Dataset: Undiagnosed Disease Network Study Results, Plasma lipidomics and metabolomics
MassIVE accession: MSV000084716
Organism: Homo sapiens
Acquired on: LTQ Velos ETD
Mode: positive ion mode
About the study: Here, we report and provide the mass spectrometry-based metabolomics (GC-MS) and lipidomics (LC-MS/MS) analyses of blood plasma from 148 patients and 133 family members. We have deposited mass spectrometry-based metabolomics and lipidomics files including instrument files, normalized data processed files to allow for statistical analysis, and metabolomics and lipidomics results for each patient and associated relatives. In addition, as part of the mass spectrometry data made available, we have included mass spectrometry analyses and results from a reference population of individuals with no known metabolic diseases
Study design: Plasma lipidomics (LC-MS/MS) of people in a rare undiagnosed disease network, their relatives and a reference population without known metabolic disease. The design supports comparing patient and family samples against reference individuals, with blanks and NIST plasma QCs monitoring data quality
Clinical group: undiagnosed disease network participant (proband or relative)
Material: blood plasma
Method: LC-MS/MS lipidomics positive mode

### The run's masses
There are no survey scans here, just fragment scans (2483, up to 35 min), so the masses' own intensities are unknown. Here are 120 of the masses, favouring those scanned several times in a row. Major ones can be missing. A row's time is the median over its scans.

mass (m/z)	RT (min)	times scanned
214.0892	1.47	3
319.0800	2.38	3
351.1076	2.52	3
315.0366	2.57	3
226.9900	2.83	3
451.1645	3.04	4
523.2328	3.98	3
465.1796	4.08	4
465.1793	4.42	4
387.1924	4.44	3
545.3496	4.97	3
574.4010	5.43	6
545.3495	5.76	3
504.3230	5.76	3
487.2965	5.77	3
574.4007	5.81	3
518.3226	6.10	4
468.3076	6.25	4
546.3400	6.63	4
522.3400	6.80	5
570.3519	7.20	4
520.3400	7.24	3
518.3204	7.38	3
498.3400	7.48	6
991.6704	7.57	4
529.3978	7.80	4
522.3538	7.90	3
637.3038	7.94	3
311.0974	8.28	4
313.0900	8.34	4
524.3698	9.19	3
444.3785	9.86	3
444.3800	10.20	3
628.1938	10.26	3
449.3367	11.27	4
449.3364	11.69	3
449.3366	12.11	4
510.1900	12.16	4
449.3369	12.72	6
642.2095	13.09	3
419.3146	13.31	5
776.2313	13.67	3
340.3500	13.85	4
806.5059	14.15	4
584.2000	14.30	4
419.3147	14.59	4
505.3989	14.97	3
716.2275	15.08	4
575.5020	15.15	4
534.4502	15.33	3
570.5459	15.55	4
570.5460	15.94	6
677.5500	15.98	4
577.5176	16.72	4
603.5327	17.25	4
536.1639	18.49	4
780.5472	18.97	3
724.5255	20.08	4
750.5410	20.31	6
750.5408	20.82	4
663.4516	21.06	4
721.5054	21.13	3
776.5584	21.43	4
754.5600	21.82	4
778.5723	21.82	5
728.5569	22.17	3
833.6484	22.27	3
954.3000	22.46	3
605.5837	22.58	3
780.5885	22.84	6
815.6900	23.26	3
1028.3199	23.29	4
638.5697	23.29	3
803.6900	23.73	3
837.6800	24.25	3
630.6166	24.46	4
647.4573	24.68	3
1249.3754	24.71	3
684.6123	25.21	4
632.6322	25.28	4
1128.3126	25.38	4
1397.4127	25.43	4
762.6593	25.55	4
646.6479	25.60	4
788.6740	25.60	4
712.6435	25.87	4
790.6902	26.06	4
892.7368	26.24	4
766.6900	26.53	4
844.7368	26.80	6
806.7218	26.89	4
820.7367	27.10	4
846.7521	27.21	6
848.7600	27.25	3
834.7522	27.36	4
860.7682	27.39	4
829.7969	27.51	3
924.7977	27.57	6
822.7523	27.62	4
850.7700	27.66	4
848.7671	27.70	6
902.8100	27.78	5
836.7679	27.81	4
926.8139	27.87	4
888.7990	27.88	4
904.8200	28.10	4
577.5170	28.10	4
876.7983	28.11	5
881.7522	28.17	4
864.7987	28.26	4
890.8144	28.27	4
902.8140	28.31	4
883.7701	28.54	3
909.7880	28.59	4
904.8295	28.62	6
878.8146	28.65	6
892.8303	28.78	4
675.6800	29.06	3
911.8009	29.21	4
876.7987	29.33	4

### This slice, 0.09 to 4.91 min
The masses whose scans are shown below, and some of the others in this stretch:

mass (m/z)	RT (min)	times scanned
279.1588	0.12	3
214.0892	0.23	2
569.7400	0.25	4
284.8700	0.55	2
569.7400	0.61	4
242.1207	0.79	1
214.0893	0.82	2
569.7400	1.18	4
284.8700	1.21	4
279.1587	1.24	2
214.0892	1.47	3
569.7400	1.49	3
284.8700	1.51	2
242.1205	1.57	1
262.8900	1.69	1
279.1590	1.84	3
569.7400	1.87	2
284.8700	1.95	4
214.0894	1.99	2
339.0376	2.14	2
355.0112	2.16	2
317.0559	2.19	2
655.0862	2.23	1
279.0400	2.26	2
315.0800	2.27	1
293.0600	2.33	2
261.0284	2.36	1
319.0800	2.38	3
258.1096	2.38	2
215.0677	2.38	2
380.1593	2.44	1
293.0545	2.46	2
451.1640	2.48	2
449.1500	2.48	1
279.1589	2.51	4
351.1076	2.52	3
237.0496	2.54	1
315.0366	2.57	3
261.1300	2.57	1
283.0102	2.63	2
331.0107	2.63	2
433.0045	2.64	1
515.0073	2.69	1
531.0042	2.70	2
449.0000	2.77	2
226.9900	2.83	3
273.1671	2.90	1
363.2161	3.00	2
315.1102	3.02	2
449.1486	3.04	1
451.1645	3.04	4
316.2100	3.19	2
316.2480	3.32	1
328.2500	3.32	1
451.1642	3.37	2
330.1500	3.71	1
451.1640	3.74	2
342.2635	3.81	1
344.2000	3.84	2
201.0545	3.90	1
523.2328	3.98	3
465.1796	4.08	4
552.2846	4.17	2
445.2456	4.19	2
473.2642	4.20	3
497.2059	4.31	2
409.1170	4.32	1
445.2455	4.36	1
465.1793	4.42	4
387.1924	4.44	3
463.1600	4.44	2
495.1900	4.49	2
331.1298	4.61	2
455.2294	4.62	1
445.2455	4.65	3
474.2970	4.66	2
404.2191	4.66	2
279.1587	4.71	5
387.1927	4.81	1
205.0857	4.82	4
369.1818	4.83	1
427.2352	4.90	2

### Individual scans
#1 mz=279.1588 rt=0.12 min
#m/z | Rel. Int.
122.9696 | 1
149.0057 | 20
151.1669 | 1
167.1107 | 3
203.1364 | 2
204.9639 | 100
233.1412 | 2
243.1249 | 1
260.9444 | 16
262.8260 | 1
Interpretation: Best ion formula, uncertain: C16H23O4+. A better scan would help confirm this. Much of the strong signal is not assigned to this ion.

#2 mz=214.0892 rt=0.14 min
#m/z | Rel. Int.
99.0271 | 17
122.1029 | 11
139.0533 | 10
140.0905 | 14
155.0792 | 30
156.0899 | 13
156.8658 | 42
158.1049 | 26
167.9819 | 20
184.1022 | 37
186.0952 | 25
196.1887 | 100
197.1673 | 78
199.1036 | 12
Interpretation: Best ion formula, uncertain: C10H16NO2S+. A better scan would help confirm this. Much of the strong signal is not assigned to this ion.

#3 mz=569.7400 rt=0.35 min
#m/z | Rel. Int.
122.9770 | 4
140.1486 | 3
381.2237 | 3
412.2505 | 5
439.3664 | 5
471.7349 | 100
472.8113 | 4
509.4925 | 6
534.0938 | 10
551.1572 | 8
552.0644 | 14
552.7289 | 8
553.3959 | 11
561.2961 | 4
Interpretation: Likely inorganic or metal-containing ion. A better scan would help confirm this. Estimated probability 0.78.

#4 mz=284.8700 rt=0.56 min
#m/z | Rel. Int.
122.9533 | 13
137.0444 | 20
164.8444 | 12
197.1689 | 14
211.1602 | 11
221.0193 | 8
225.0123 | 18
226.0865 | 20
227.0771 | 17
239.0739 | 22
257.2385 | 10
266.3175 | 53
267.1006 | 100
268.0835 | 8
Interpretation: Likely inorganic or metal-containing ion. A better scan would help confirm this. Estimated probability 0.78.

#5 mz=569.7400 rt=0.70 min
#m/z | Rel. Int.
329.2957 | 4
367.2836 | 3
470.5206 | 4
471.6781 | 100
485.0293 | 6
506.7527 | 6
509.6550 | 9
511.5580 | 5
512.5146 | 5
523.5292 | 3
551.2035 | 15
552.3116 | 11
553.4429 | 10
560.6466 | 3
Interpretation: Likely inorganic or metal-containing ion. A better scan would help confirm this. Estimated probability 0.78.

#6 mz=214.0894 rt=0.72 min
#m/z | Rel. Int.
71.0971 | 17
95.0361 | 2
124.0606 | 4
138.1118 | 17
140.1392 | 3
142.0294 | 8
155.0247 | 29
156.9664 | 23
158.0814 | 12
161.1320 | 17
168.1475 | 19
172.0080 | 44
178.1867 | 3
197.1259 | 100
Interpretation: Unknown.

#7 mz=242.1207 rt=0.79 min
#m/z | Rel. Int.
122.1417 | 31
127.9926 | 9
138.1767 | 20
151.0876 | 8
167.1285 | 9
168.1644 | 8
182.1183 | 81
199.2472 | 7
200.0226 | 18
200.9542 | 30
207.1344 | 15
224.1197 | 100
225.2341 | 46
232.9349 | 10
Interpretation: Best ion formula, uncertain: C12H20NO2S+. A better scan would help confirm this. Much of the strong signal is not assigned to this ion.

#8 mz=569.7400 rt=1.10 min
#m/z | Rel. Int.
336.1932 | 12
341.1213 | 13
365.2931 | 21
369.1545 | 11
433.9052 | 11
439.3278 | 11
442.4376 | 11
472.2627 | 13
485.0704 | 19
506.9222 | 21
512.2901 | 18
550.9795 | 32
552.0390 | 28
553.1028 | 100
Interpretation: Likely inorganic or metal-containing ion. A better scan would help confirm this. Estimated probability 0.78.

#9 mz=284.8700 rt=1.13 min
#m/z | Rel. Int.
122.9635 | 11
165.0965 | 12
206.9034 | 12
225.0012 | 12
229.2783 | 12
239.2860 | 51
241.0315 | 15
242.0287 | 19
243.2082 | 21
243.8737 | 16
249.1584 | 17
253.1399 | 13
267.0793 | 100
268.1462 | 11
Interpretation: Likely inorganic or metal-containing ion. A better scan would help confirm this. Estimated probability 0.78.

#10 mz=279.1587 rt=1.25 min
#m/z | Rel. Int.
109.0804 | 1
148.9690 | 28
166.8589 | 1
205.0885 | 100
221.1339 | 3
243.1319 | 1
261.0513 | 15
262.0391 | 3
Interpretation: Best ion formula, uncertain: C16H23O4+. A better scan would help confirm this. Much of the strong signal is not assigned to this ion.

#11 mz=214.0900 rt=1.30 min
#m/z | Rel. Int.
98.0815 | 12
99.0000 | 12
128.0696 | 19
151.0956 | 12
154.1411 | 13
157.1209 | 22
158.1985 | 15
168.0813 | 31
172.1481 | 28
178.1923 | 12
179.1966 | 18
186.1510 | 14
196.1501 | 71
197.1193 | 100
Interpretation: Best ion formula, uncertain: C10H16NO2S+. A better scan would help confirm this. Much of the strong signal is not assigned to this ion.

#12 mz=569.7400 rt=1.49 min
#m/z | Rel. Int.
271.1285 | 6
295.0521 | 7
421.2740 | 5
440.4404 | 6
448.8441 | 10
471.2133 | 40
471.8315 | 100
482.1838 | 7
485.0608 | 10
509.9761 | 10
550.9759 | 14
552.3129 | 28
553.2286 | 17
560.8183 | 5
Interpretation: Likely inorganic or metal-containing ion. A better scan would help confirm this. Estimated probability 0.78.

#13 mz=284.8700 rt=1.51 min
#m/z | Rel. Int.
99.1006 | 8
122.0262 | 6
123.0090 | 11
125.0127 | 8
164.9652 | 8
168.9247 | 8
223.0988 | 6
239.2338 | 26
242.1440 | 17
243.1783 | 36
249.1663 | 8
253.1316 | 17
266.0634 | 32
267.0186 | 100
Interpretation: Likely inorganic or metal-containing ion. A better scan would help confirm this. Estimated probability 0.78.

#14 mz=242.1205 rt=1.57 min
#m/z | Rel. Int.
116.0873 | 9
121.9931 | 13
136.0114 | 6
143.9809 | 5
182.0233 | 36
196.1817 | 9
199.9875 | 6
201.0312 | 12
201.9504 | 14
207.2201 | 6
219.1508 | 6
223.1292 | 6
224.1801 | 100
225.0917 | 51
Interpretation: Best ion formula, uncertain: C12H20NO2S+. A better scan would help confirm this. Much of the strong signal is not assigned to this ion.

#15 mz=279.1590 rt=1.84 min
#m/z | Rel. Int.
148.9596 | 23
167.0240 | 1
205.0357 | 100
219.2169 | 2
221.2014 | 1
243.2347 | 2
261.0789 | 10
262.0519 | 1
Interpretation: Best ion formula, uncertain: C16H23O4+. A better scan would help confirm this. Much of the strong signal is not assigned to this ion.

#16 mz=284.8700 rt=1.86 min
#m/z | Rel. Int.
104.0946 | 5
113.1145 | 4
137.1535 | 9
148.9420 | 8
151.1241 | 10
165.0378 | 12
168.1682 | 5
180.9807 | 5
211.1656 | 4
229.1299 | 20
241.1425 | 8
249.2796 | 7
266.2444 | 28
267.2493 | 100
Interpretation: Likely inorganic or metal-containing ion. A better scan would help confirm this. Estimated probability 0.78.

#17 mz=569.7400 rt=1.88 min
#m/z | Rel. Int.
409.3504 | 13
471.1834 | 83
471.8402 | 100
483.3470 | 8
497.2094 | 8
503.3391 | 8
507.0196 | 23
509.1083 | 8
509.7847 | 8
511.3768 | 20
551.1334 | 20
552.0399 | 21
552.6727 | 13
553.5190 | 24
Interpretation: Likely inorganic or metal-containing ion. A better scan would help confirm this. Estimated probability 0.78.

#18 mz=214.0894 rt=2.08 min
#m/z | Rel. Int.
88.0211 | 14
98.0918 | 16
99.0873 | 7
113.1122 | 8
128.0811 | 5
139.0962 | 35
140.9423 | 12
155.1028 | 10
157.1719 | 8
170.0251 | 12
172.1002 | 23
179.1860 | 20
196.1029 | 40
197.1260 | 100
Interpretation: Best ion formula, uncertain: C10H16NO2S+. A better scan would help confirm this. Much of the strong signal is not assigned to this ion.

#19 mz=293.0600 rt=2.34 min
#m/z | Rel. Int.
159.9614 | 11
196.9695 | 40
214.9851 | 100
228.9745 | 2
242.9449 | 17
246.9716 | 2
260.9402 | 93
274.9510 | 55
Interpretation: Likely inorganic or metal-containing ion. Estimated probability 0.65.

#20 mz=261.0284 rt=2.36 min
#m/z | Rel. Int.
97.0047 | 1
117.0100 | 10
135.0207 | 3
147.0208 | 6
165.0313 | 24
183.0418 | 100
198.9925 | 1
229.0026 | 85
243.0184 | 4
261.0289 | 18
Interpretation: Likely metal adduct ion. Estimated probability 0.72.

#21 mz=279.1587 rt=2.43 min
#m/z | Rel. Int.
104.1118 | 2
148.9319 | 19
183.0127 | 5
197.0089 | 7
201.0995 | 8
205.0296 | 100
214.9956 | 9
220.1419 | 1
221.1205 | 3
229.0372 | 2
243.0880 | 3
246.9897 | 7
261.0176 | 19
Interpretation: Ion formula C16H23O4+; adduct and structure open. A better scan would help confirm this. Much of the strong signal is not assigned to this ion.

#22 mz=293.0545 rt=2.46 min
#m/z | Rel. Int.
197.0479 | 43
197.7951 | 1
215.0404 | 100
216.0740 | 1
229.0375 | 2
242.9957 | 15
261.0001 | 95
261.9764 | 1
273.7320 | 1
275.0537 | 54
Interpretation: Likely inorganic or metal-containing ion. A better scan would help confirm this. Estimated probability 0.78.

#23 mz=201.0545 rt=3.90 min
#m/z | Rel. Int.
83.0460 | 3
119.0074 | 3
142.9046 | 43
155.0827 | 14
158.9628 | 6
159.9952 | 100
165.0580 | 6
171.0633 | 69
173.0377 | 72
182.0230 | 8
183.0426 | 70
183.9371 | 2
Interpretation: Best ion formula, uncertain: C12H9O3+. May be an in-source fragment. Much of the strong signal is not assigned to this ion.

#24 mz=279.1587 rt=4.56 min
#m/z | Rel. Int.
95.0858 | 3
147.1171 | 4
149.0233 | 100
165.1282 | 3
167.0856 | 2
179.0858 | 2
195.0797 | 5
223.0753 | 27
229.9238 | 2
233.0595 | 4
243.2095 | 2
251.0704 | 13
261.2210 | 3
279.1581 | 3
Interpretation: Ion formula C16H23O4+; adduct and structure open. Estimated probability 0.96. Likely class: Benzene and substituted derivatives. A better scan would help confirm this.
Structure candidates for C16H22O4 [M+H]+, most likely first:
Diisobutyl phthalate, CC(C)COC(=O)c1ccccc1C(=O)OCC(C)C, p=0.05
Dibutyl phthalate, CCCCOC(=O)c1ccccc1C(=O)OCCCC, p=0.05
MEHP, CCCCC(CC)COC(=O)c1ccccc1C(=O)O, p=0.05
Octyl hydrogen phthalate, CCCCCCCCOC(=O)c1ccccc1C(=O)O, p=0.04
not listed, p=0.81
Assigned peaks:
149.0233 = C8H5O3+ (C8H18O lost)
195.0797 = C14H11O+
279.1581 = C16H23O4+ (precursor)

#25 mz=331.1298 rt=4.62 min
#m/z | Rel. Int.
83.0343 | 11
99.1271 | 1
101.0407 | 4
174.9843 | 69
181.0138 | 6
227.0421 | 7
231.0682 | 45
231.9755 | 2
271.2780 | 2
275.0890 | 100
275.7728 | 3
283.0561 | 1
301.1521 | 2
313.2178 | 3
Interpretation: Best ion formula, uncertain: C18H15N6O+. May be an in-source fragment. Much of the strong signal is not assigned to this ion.

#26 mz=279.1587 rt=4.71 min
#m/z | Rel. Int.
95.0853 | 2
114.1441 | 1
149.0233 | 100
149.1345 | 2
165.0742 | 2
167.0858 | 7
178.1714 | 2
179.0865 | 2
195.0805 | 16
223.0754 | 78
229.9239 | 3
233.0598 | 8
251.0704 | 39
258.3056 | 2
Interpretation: Likely formula C16H22O4 ([M+H]+, ion C16H23O4+).

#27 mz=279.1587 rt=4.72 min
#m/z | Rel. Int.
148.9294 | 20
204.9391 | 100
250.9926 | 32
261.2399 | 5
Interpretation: Best ion formula, uncertain: C16H23O4+. A better scan would help confirm this. Much of the strong signal is not assigned to this ion.

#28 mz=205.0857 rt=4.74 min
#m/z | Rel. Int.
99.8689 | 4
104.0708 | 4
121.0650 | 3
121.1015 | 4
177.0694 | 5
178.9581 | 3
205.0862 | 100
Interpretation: Best ion formula, uncertain: C12H13O3+. A better scan would help confirm this.

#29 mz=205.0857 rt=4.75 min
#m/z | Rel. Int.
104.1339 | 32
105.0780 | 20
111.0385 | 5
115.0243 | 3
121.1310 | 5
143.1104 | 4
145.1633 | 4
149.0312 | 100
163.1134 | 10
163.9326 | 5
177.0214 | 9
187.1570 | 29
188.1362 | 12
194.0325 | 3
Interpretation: Best ion formula, uncertain: C12H13O3+. A better scan would help confirm this. Much of the strong signal is not assigned to this ion.

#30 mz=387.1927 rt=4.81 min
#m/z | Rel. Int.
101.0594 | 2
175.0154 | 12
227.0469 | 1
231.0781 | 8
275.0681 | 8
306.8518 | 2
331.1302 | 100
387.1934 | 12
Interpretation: Candidate ion formulas, none certain: C19H32O6P+, score 0.20. Precursor loses C4H8 to 331.1302.

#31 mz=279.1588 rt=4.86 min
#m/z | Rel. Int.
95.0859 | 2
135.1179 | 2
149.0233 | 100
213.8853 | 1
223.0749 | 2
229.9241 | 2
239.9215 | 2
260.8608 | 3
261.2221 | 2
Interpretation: [M+H]+ of C16H22O4; a weak lead is Dibutyl phthalate, CCCCOC(=O)c1ccccc1C(=O)OCCCC or something close to it. Estimated probability 0.51. Likely class: Benzene and substituted derivatives.
Assigned peaks:
149.0233 = C8H5O3+ (C8H18O lost)

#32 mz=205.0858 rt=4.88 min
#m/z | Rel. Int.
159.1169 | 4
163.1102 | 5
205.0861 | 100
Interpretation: Best ion formula, uncertain: C12H13O3+. A better scan would help confirm this.

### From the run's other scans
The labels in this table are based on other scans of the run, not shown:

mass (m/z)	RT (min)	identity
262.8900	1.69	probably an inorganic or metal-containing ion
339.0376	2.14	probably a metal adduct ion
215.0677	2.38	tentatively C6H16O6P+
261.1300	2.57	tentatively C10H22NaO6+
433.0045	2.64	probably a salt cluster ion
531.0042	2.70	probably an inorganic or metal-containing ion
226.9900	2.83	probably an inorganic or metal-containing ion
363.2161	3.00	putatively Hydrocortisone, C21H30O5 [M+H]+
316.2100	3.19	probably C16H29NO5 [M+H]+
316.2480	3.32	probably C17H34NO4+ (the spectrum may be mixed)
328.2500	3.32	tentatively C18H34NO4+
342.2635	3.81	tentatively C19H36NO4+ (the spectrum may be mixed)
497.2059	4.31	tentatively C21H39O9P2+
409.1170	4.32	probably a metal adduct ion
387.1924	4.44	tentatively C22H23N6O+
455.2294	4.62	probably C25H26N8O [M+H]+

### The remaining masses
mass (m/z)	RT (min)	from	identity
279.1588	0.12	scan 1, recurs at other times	tentatively C16H23O4+ (the spectrum may be mixed) (perhaps background, or a peak's tail)
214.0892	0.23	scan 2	tentatively C10H16NO2S+ (the spectrum may be mixed)
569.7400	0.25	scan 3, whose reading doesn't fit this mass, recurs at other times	unassigned (perhaps background, or a peak's tail)
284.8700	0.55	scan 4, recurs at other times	probably an inorganic or metal-containing ion (perhaps background, or a peak's tail)
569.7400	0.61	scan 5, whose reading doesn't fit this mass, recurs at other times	unassigned (perhaps background, or a peak's tail)
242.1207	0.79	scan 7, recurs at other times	tentatively C12H20NO2S+ (the spectrum may be mixed) (perhaps background, or a peak's tail)
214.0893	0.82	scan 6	unassigned
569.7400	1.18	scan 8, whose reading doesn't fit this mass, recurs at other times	unassigned (perhaps background, or a peak's tail)
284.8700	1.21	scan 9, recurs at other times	probably an inorganic or metal-containing ion (perhaps background, or a peak's tail)
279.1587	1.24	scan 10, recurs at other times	tentatively C16H23O4+ (the spectrum may be mixed) (perhaps background, or a peak's tail)
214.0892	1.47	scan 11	tentatively C10H16NO2S+ (the spectrum may be mixed)
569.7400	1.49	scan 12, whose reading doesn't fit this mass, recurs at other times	unassigned (perhaps background, or a peak's tail)
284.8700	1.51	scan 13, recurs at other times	probably an inorganic or metal-containing ion (perhaps background, or a peak's tail)
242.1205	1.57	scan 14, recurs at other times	tentatively C12H20NO2S+ (the spectrum may be mixed) (perhaps background, or a peak's tail)
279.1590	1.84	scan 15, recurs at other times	tentatively C16H23O4+ (the spectrum may be mixed) (perhaps background, or a peak's tail)
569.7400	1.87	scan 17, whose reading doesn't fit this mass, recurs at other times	unassigned (perhaps background, or a peak's tail)
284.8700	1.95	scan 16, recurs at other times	probably an inorganic or metal-containing ion (perhaps background, or a peak's tail)
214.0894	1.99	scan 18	tentatively C10H16NO2S+ (the spectrum may be mixed)
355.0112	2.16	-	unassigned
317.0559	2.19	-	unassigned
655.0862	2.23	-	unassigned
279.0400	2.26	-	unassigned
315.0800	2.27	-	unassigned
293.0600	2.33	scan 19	probably an inorganic or metal-containing ion
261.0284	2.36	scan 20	probably a metal adduct ion
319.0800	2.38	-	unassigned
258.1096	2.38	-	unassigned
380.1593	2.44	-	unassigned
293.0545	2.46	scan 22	probably an inorganic or metal-containing ion
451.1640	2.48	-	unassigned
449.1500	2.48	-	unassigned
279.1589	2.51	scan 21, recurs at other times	probably C16H23O4+ (the spectrum may be mixed) (perhaps background, or a peak's tail)
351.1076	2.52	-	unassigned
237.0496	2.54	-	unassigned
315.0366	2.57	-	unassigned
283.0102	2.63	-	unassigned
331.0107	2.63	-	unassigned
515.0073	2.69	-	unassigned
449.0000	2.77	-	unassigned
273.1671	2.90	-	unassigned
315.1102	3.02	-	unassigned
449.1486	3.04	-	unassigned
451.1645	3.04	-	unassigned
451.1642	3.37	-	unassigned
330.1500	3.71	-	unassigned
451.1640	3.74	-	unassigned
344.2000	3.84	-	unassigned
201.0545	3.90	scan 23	tentatively C12H9O3+ (the spectrum may be mixed)
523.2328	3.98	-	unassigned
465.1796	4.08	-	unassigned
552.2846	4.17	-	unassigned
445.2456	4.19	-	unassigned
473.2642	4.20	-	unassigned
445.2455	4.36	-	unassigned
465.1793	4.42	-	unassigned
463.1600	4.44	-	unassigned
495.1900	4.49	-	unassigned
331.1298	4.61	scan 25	tentatively C18H15N6O+ (the spectrum may be mixed)
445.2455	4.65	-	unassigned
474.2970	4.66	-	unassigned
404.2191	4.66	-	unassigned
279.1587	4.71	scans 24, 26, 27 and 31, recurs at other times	tentatively Dibutyl phthalate or an isomer, C16H22O4 [M+H]+, usually a lab contaminant (perhaps background, or a peak's tail)
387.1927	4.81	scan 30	unassigned
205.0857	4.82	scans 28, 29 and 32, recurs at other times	tentatively C12H13O3+ (perhaps background, or a peak's tail)
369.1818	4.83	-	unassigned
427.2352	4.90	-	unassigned